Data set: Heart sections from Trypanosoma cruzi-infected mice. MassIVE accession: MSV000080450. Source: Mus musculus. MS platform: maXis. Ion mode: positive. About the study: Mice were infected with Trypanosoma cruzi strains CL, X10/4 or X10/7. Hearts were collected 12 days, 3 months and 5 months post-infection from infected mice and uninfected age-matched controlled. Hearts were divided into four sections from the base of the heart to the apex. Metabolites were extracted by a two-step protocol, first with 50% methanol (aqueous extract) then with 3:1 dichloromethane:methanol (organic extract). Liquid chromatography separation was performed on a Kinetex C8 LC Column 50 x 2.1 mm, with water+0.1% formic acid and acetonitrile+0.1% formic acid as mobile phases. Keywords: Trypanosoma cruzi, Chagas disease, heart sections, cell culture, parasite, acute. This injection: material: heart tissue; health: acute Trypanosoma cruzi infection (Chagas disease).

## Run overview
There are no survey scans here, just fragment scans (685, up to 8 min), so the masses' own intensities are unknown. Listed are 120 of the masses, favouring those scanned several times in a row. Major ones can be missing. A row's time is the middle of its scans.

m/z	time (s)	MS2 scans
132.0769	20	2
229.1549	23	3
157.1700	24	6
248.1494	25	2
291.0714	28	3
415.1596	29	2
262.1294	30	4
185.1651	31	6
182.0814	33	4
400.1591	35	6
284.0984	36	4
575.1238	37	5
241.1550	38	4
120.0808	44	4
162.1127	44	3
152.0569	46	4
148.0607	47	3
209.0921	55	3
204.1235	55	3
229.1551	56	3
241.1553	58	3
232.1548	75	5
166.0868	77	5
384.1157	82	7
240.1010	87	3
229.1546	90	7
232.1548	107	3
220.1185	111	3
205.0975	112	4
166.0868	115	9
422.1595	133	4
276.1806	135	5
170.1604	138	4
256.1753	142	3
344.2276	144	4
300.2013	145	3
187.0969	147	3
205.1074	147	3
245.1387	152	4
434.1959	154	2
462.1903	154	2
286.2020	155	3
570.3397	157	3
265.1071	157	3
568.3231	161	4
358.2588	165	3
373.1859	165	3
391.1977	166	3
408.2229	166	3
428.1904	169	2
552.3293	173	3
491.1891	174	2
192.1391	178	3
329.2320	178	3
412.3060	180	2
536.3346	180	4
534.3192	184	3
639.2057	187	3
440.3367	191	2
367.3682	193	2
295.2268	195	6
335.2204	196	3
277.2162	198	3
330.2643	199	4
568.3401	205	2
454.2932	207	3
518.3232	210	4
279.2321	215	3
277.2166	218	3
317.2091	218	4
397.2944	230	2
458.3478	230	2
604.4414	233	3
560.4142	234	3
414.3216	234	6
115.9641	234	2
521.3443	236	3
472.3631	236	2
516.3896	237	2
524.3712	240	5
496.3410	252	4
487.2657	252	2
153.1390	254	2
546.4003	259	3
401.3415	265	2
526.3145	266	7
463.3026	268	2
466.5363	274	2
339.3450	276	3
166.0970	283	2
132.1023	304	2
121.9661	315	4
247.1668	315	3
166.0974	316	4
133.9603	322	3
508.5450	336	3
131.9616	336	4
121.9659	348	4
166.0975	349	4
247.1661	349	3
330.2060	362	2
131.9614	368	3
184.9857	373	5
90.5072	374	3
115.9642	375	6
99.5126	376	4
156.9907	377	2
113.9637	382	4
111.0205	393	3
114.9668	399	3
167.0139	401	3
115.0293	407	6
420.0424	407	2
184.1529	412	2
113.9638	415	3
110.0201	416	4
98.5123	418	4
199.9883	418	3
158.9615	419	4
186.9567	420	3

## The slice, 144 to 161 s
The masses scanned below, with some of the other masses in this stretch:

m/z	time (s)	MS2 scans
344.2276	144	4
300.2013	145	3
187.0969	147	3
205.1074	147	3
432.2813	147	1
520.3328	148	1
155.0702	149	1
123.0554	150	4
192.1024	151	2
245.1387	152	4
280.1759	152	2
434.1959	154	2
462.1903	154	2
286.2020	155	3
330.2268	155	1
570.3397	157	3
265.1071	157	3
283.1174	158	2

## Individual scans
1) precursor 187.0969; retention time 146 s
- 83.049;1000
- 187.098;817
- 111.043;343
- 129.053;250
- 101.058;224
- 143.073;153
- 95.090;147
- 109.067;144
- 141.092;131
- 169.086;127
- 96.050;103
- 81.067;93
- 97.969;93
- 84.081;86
C9H15O4+; most likely C9H14O4 as [M+H]+. No structure assigned.
Peak formulas, by exact mass: 187.098: C9H15O4+ precursor | 169.086: C9H13O3+ | 129.053: C6H9O3+ | 111.043: C6H7O2+ | 101.058: C5H9O2+ | 83.049: C5H7O+

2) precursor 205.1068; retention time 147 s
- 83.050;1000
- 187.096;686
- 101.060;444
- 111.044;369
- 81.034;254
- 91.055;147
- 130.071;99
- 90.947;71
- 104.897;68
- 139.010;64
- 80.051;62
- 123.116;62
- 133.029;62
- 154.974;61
Ion formula C9H17O5+; adduct and structure open.
Peak formulas, by exact mass: 187.096: C9H15O4+ | 111.044: C6H7O2+ | 101.060: C5H9O2+ | 91.055: C7H7+ | 83.050: C5H7O+ | 81.034: C5H5O+

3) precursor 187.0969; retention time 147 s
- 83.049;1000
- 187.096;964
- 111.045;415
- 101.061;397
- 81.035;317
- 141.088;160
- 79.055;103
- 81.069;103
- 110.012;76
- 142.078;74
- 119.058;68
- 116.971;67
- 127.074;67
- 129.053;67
C9H15O4+; most likely C9H14O4 as [M+H]+. No structure assigned.
Peak formulas, by exact mass: 187.096: C9H15O4+ precursor | 129.053: C6H9O3+ | 127.074: C7H11O2+ | 111.045: C6H7O2+ | 101.061: C5H9O2+ | 83.049: C5H7O+ | 81.069: C6H9+ | 81.035: C5H5O+ | 79.055: C6H7+

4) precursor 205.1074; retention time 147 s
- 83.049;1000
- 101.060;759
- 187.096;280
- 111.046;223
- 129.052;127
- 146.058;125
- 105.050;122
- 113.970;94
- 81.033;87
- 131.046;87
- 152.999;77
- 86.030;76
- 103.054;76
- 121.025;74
Ion formula C9H17O5+; adduct and structure open.
Peak formulas, by exact mass: 187.096: C9H15O4+ | 103.054: C8H7+ | 101.060: C5H9O2+ | 83.049: C5H7O+ | 81.033: C5H5O+

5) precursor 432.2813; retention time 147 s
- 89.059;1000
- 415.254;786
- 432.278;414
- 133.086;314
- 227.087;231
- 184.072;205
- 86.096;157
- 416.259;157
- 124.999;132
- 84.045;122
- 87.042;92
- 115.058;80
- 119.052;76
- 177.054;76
Tentative composition C18H42NO10+. The call may need more than this one scan.
Possible structures for C18H38O10 [M+NH4]+ (probability): Nonaethylene glycol, OCCOCCOCCOCCOCCOCCOCCOCCOCCO (35%) | other (65%)
Peak formulas, by exact mass: 432.278: C18H42NO10+ precursor | 415.254: C18H39O10+ | 177.054: C10H9O3+ | 133.086: C6H13O3+ | 89.059: C4H9O2+

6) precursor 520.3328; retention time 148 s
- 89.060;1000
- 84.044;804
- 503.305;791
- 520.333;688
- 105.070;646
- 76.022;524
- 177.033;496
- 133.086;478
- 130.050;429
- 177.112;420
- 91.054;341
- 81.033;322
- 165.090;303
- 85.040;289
Tentative composition C22H50NO12+.
Peak formulas, by exact mass: 520.333: C22H50NO12+ precursor | 503.305: C22H47O12+ | 177.112: C8H17O4+ | 165.090: C10H13O2+ | 133.086: C6H13O3+ | 105.070: C8H9+ | 91.054: C7H7+ | 89.060: C4H9O2+ | 81.033: C5H5O+

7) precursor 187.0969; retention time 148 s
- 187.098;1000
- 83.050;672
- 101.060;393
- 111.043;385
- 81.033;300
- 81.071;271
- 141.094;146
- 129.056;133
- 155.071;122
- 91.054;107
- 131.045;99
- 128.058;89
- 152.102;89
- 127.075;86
Ion formula C9H15O4+; adduct and structure open.
Possible structures for C9H14O4 [M+H]+ (probability): CC1(C)OCC2OC=CC(O)C2O1 (8%) | 2-methyl-1,4-dioxecane-5,10-dione, CC1COC(=O)CCCCC(=O)O1 (7%) | C=CC1OC2OC(C)(C)OC2C1O (4%) | other (81%)
Peak formulas, by exact mass: 187.098: C9H15O4+ precursor | 155.071: C8H11O3+ | 129.056: C6H9O3+ | 127.075: C7H11O2+ | 111.043: C6H7O2+ | 101.060: C5H9O2+ | 91.054: C7H7+ | 83.050: C5H7O+ | 81.071: C6H9+ | 81.033: C5H5O+

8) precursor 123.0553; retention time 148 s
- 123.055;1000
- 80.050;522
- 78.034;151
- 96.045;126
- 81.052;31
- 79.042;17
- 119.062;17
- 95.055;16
Likely Nicotinamide, NC(=O)c1cccnc1 (C6H6N2O, [M+H]+). Class: Pyridines and derivatives.
Possible structures for C6H6N2O [M+H]+ (probability): Nicotinamide, NC(=O)c1cccnc1 (90%) | other (10%)
Peak formulas, by exact mass: 123.055: C6H7N2O+ precursor | 96.045: C5H6NO+ | 80.050: C5H6N+ | 78.034: C5H4N+

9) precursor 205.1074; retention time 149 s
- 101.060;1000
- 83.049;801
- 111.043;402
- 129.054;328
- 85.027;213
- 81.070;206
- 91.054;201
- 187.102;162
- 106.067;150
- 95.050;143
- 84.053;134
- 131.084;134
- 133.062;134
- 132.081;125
Tentative composition C9H17O5+.
Peak formulas, by exact mass: 129.054: C6H9O3+ | 111.043: C6H7O2+ | 101.060: C5H9O2+ | 95.050: C6H7O+ | 91.054: C7H7+ | 85.027: C4H5O2+ | 83.049: C5H7O+ | 81.070: C6H9+

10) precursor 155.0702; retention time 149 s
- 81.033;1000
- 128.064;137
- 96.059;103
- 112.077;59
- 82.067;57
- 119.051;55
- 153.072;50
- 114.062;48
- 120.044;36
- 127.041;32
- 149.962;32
C8H11O3+; most likely C8H10O3 as [M+H]+. No structure assigned.
Possible structures (probability): Furfuryl propionate, CCC(=O)OCc1ccco1 as [M+H]+ (17%) | 4-dechlorobotrysphone C, CCOC1=CC(=O)C(O)C(O)C1 as [M+H-H2O]+ (3%) | other (80%)
Peak formulas, by exact mass: 81.033: C5H5O+

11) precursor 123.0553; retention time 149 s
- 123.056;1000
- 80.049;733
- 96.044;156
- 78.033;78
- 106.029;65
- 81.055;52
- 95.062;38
Best structure, with high confidence: Nicotinamide, NC(=O)c1cccnc1 (C6H6N2O, [M+H]+).
Possible structures for C6H6N2O [M+H]+ (probability): Nicotinamide, NC(=O)c1cccnc1 (90%) | other (10%)
Peak formulas, by exact mass: 123.056: C6H7N2O+ precursor | 106.029: C6H4NO+ | 96.044: C5H6NO+ | 80.049: C5H6N+ | 78.033: C5H4N+

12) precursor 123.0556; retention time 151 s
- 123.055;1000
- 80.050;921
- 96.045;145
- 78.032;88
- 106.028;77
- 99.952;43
Likely Nicotinamide, NC(=O)c1cccnc1 (C6H6N2O, [M+H]+).
Possible structures for C6H6N2O [M+H]+ (probability): Nicotinamide, NC(=O)c1cccnc1 (90%) | other (10%)
Peak formulas, by exact mass: 123.055: C6H7N2O+ precursor | 106.028: C6H4NO+ | 96.045: C5H6NO+ | 80.050: C5H6N+ | 78.032: C5H4N+

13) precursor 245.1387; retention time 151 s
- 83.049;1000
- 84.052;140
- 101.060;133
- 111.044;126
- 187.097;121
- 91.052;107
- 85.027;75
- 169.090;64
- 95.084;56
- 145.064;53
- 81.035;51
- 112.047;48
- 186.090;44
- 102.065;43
Tentative composition C12H21O5+.
Peak formulas, by exact mass: 187.097: C9H15O4+ | 145.064: C10H9O+ | 111.044: C6H7O2+ | 101.060: C5H9O2+ | 95.084: C7H11+ | 85.027: C4H5O2+ | 83.049: C5H7O+

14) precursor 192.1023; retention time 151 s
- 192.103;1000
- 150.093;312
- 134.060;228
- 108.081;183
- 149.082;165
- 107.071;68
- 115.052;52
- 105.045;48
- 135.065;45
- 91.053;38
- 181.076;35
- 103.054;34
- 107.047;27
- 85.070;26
Ion formula C11H14NO2+; adduct and structure open.
Peak formulas, by exact mass: 192.103: C11H14NO2+ precursor | 134.060: C8H8NO+ | 108.081: C7H10N+ | 107.047: C7H7O+ | 103.054: C8H7+ | 91.053: C7H7+

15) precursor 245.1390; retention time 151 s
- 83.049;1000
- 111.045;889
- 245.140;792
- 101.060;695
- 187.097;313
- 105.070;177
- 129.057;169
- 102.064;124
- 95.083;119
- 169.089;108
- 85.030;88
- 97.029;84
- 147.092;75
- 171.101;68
Ion formula C12H21O5+; adduct and structure open.
Peak formulas, by exact mass: 245.140: C12H21O5+ precursor | 187.097: C9H15O4+ | 171.101: C9H15O3+ | 111.045: C6H7O2+ | 105.070: C8H9+ | 101.060: C5H9O2+ | 97.029: C5H5O2+ | 83.049: C5H7O+

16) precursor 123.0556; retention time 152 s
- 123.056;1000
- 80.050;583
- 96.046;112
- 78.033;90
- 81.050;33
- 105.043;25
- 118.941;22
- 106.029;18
Best structure, with high confidence: Nicotinamide, NC(=O)c1cccnc1 (C6H6N2O, [M+H]+).
Possible structures for C6H6N2O [M+H]+ (probability): Nicotinamide, NC(=O)c1cccnc1 (91%) | other (9%)
Peak formulas, by exact mass: 123.056: C6H7N2O+ precursor | 96.046: C5H6NO+ | 80.050: C5H6N+ | 78.033: C5H4N+

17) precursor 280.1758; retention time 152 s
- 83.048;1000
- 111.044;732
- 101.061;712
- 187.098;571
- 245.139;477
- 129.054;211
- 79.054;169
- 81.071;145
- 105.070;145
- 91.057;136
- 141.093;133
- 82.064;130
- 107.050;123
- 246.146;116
Tentative composition C12H26NO6+. The call may need more than this one scan.
Peak formulas, by exact mass: 245.139: C12H21O5+ | 129.054: C6H9O3+ | 111.044: C6H7O2+ | 107.050: C7H7O+ | 105.070: C8H9+ | 101.061: C5H9O2+ | 83.048: C5H7O+ | 79.054: C6H7+

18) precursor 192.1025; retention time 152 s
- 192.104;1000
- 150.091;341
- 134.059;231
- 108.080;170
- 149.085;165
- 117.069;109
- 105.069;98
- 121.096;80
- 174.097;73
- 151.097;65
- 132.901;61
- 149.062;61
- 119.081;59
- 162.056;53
Mass differences fit C2H2O to 150.091, C2H5NO2 to 117.069. Formula candidates: C11H14NO2+ 0.67. The first would be C11H13NO2 as [M+H]+. Assuming C11H14NO2+: assigned product ions: 162.056 C9H8NO2+, 150.091 C9H12NO+, 134.059 C8H8NO+, 117.069 C9H9+, 108.080 C7H10N+, 105.069 C8H9+. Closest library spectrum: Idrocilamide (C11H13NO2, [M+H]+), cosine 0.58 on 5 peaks; too weak to name it.

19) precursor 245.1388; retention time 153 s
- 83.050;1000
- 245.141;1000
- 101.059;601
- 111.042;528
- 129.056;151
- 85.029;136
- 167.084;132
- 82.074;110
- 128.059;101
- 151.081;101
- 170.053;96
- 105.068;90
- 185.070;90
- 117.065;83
Small ions: 85.029 C4H5O2+. Formula candidates: C13H17N4O+ 0.10.

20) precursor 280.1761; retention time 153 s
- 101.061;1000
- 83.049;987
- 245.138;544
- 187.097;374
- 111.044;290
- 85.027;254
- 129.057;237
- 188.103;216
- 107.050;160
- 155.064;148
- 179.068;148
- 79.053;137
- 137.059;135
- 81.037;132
Mass differences fit H2O + NH3 to 245.138. Formula candidates: C12H26NO6+ 0.50. Assuming C12H26NO6+: fragments: 245.138 C12H21O5+, 187.097 C9H15O4+, 137.059 C8H9O2+, 111.044 C6H7O2+, 107.050 C7H7O+, 101.061 C5H9O2+, 85.027 C4H5O2+, 83.049 C5H7O+, 79.053 C6H7+.

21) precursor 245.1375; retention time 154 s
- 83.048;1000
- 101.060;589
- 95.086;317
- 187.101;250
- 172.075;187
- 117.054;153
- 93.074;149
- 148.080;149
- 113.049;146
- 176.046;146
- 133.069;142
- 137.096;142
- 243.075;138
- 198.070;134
Ion formula C12H21O5+; adduct and structure open. A better scan would help confirm this.
Peak formulas, by exact mass: 137.096: C9H13O+ | 117.054: C5H9O3+ | 101.060: C5H9O2+ | 95.086: C7H11+ | 83.048: C5H7O+

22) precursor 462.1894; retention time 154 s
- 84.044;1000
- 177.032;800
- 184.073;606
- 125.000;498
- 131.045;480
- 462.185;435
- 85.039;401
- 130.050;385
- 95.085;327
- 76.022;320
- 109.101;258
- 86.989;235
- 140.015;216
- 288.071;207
Small ions: 109.101 C8H13+, 85.039 C3H5N2O+.

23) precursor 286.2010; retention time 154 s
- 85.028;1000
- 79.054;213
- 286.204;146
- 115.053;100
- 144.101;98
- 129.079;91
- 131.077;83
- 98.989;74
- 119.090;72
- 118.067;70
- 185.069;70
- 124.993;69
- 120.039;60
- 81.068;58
Ion formula C15H28NO4+; adduct and structure open. Class: Fatty Acyls.
Peak formulas, by exact mass: 144.101: C7H14NO2+ | 115.053: C9H7+ | 85.028: C4H5O2+ | 79.054: C6H7+

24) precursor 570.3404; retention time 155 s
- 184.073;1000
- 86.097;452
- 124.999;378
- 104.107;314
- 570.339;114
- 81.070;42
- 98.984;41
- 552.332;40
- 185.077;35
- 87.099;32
Small ions: 104.107 C5H14NO+, 86.097 C5H12N+. Formula candidates: C31H49NNaO7+ 0.39.

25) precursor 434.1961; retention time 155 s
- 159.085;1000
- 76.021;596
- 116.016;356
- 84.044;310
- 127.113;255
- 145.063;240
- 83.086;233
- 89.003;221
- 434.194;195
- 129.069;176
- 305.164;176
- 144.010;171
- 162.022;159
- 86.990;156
C18H32N3O7S+; most likely C18H31N3O7S as [M+H]+. No structure assigned. Class: Carboxylic acids and derivatives. A better scan would help confirm this.
Possible structures for C18H31N3O7S [M+H]+ (probability): CCCCCC(=O)CCSCC(NC(=O)CCC(N)C(=O)O)C(=O)NCC(=O)O (in silico) (13%) | CCCCCC(CC=O)SCC(NC(=O)CCC(N)C(=O)O)C(=O)NCC(=O)O (10%) | other (77%)
Peak formulas, by exact mass: 434.194: C18H32N3O7S+ precursor | 162.022: C5H8NO3S+ | 159.085: C8H15OS+ | 144.010: C5H6NO2S+ | 129.069: C10H9+ | 127.113: C8H15O+ | 116.016: C4H6NOS+ | 86.990: C3H3OS+ | 84.044: C4H6NO+ | 83.086: C6H11+ | 76.021: C2H6NS+

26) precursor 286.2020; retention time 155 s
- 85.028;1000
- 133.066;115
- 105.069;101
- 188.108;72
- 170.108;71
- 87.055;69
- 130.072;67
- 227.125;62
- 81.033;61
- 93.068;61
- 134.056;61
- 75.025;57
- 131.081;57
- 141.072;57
Tentative composition C15H28NO4+.
Peak formulas, by exact mass: 188.108: C12H14NO+ | 133.066: C9H9O+ | 105.069: C8H9+ | 85.028: C4H5O2+ | 81.033: C5H5O+

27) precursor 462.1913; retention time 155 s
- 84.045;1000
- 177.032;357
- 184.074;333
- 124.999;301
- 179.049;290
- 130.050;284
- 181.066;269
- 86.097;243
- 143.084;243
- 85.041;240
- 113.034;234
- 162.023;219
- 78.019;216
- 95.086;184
Small ions: 130.050 C5H8NO3+, 95.086 C7H11+, 86.097 C5H12N+, 84.045 C4H6NO+.

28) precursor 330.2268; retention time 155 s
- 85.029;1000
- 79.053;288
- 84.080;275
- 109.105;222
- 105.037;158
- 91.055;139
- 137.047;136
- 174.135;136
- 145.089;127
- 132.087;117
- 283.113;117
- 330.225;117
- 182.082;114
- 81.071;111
Tentative composition C17H32NO5+. Class: Fatty Acyls.
Peak formulas, by exact mass: 330.225: C17H32NO5+ precursor | 91.055: C7H7+ | 85.029: C4H5O2+ | 84.080: C5H10N+ | 81.071: C6H9+ | 79.053: C6H7+

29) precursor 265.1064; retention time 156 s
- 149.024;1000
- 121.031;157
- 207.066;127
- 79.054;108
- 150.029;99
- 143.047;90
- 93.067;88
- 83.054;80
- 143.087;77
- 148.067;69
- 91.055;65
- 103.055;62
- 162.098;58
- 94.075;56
Tentative composition C14H17O5+.
Peak formulas, by exact mass: 207.066: C11H11O4+ | 149.024: C8H5O3+ | 103.055: C8H7+ | 91.055: C7H7+ | 79.054: C6H7+

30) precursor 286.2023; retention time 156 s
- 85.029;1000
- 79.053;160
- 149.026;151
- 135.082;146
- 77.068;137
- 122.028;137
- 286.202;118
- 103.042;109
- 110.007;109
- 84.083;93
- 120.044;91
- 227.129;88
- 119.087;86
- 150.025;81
Tentative composition C15H28NO4+.
Peak formulas, by exact mass: 286.202: C15H28NO4+ precursor | 227.129: C12H19O4+ | 135.082: C9H11O+ | 120.044: C7H6NO+ | 119.087: C9H11+ | 85.029: C4H5O2+ | 79.053: C6H7+

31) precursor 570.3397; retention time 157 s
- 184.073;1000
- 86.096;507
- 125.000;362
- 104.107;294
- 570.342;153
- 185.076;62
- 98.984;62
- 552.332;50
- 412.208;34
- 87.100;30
Small ions: 104.107 C5H14NO+, 86.096 C5H12N+. Formula candidates: C31H49NNaO7+ 0.29.

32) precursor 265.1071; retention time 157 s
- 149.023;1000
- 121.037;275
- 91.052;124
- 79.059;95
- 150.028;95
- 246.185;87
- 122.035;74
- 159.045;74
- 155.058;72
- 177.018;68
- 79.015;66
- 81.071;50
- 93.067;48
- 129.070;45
Tentative composition C14H17O5+. A better scan would help confirm this.
Peak formulas, by exact mass: 177.018: C9H5O4+ | 149.023: C8H5O3+ | 129.070: C10H9+ | 91.052: C7H7+ | 81.071: C6H9+

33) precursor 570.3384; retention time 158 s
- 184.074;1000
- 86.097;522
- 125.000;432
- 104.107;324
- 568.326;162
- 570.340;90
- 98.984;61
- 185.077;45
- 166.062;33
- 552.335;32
Small ions: 104.107 C5H14NO+, 86.097 C5H12N+.

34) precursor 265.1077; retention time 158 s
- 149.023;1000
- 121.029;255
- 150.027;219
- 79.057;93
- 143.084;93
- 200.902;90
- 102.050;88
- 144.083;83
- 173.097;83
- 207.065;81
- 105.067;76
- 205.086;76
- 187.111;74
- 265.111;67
C14H17O5+; most likely C14H16O5 as [M+H]+. No structure assigned.
Peak formulas, by exact mass: 207.065: C11H11O4+ | 205.086: C12H13O3+ | 187.111: C13H15O+ | 173.097: C12H13O+ | 149.023: C8H5O3+ | 143.084: C11H11+ | 121.029: C7H5O2+

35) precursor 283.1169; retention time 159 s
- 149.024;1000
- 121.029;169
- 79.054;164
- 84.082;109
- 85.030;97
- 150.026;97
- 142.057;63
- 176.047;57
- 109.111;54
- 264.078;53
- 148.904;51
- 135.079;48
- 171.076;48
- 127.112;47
Small ions: 84.082 C5H10N+, 79.054 C6H7+.

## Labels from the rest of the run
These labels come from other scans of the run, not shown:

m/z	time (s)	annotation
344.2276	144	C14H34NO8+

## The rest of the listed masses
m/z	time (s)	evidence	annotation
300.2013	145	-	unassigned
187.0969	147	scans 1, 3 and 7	probably C9H14O4 [M+H]+
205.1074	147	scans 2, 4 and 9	C9H17O5+
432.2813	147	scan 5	tentatively C18H42NO10+
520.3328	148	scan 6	tentatively C22H50NO12+
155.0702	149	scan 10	probably C8H10O3 [M+H]+
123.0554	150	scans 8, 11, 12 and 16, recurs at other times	likely Nicotinamide, C6H6N2O [M+H]+ (perhaps background, or a peak's tail)
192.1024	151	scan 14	C11H14NO2+
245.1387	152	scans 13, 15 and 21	tentatively C12H21O5+
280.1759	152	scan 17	tentatively C12H26NO6+
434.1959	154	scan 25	probably C18H31N3O7S [M+H]+
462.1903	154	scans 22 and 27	unassigned
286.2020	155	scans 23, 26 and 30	C15H28NO4+
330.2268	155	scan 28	tentatively C17H32NO5+
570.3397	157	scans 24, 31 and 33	unassigned
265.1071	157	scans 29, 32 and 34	probably C14H16O5 [M+H]+
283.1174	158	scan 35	unassigned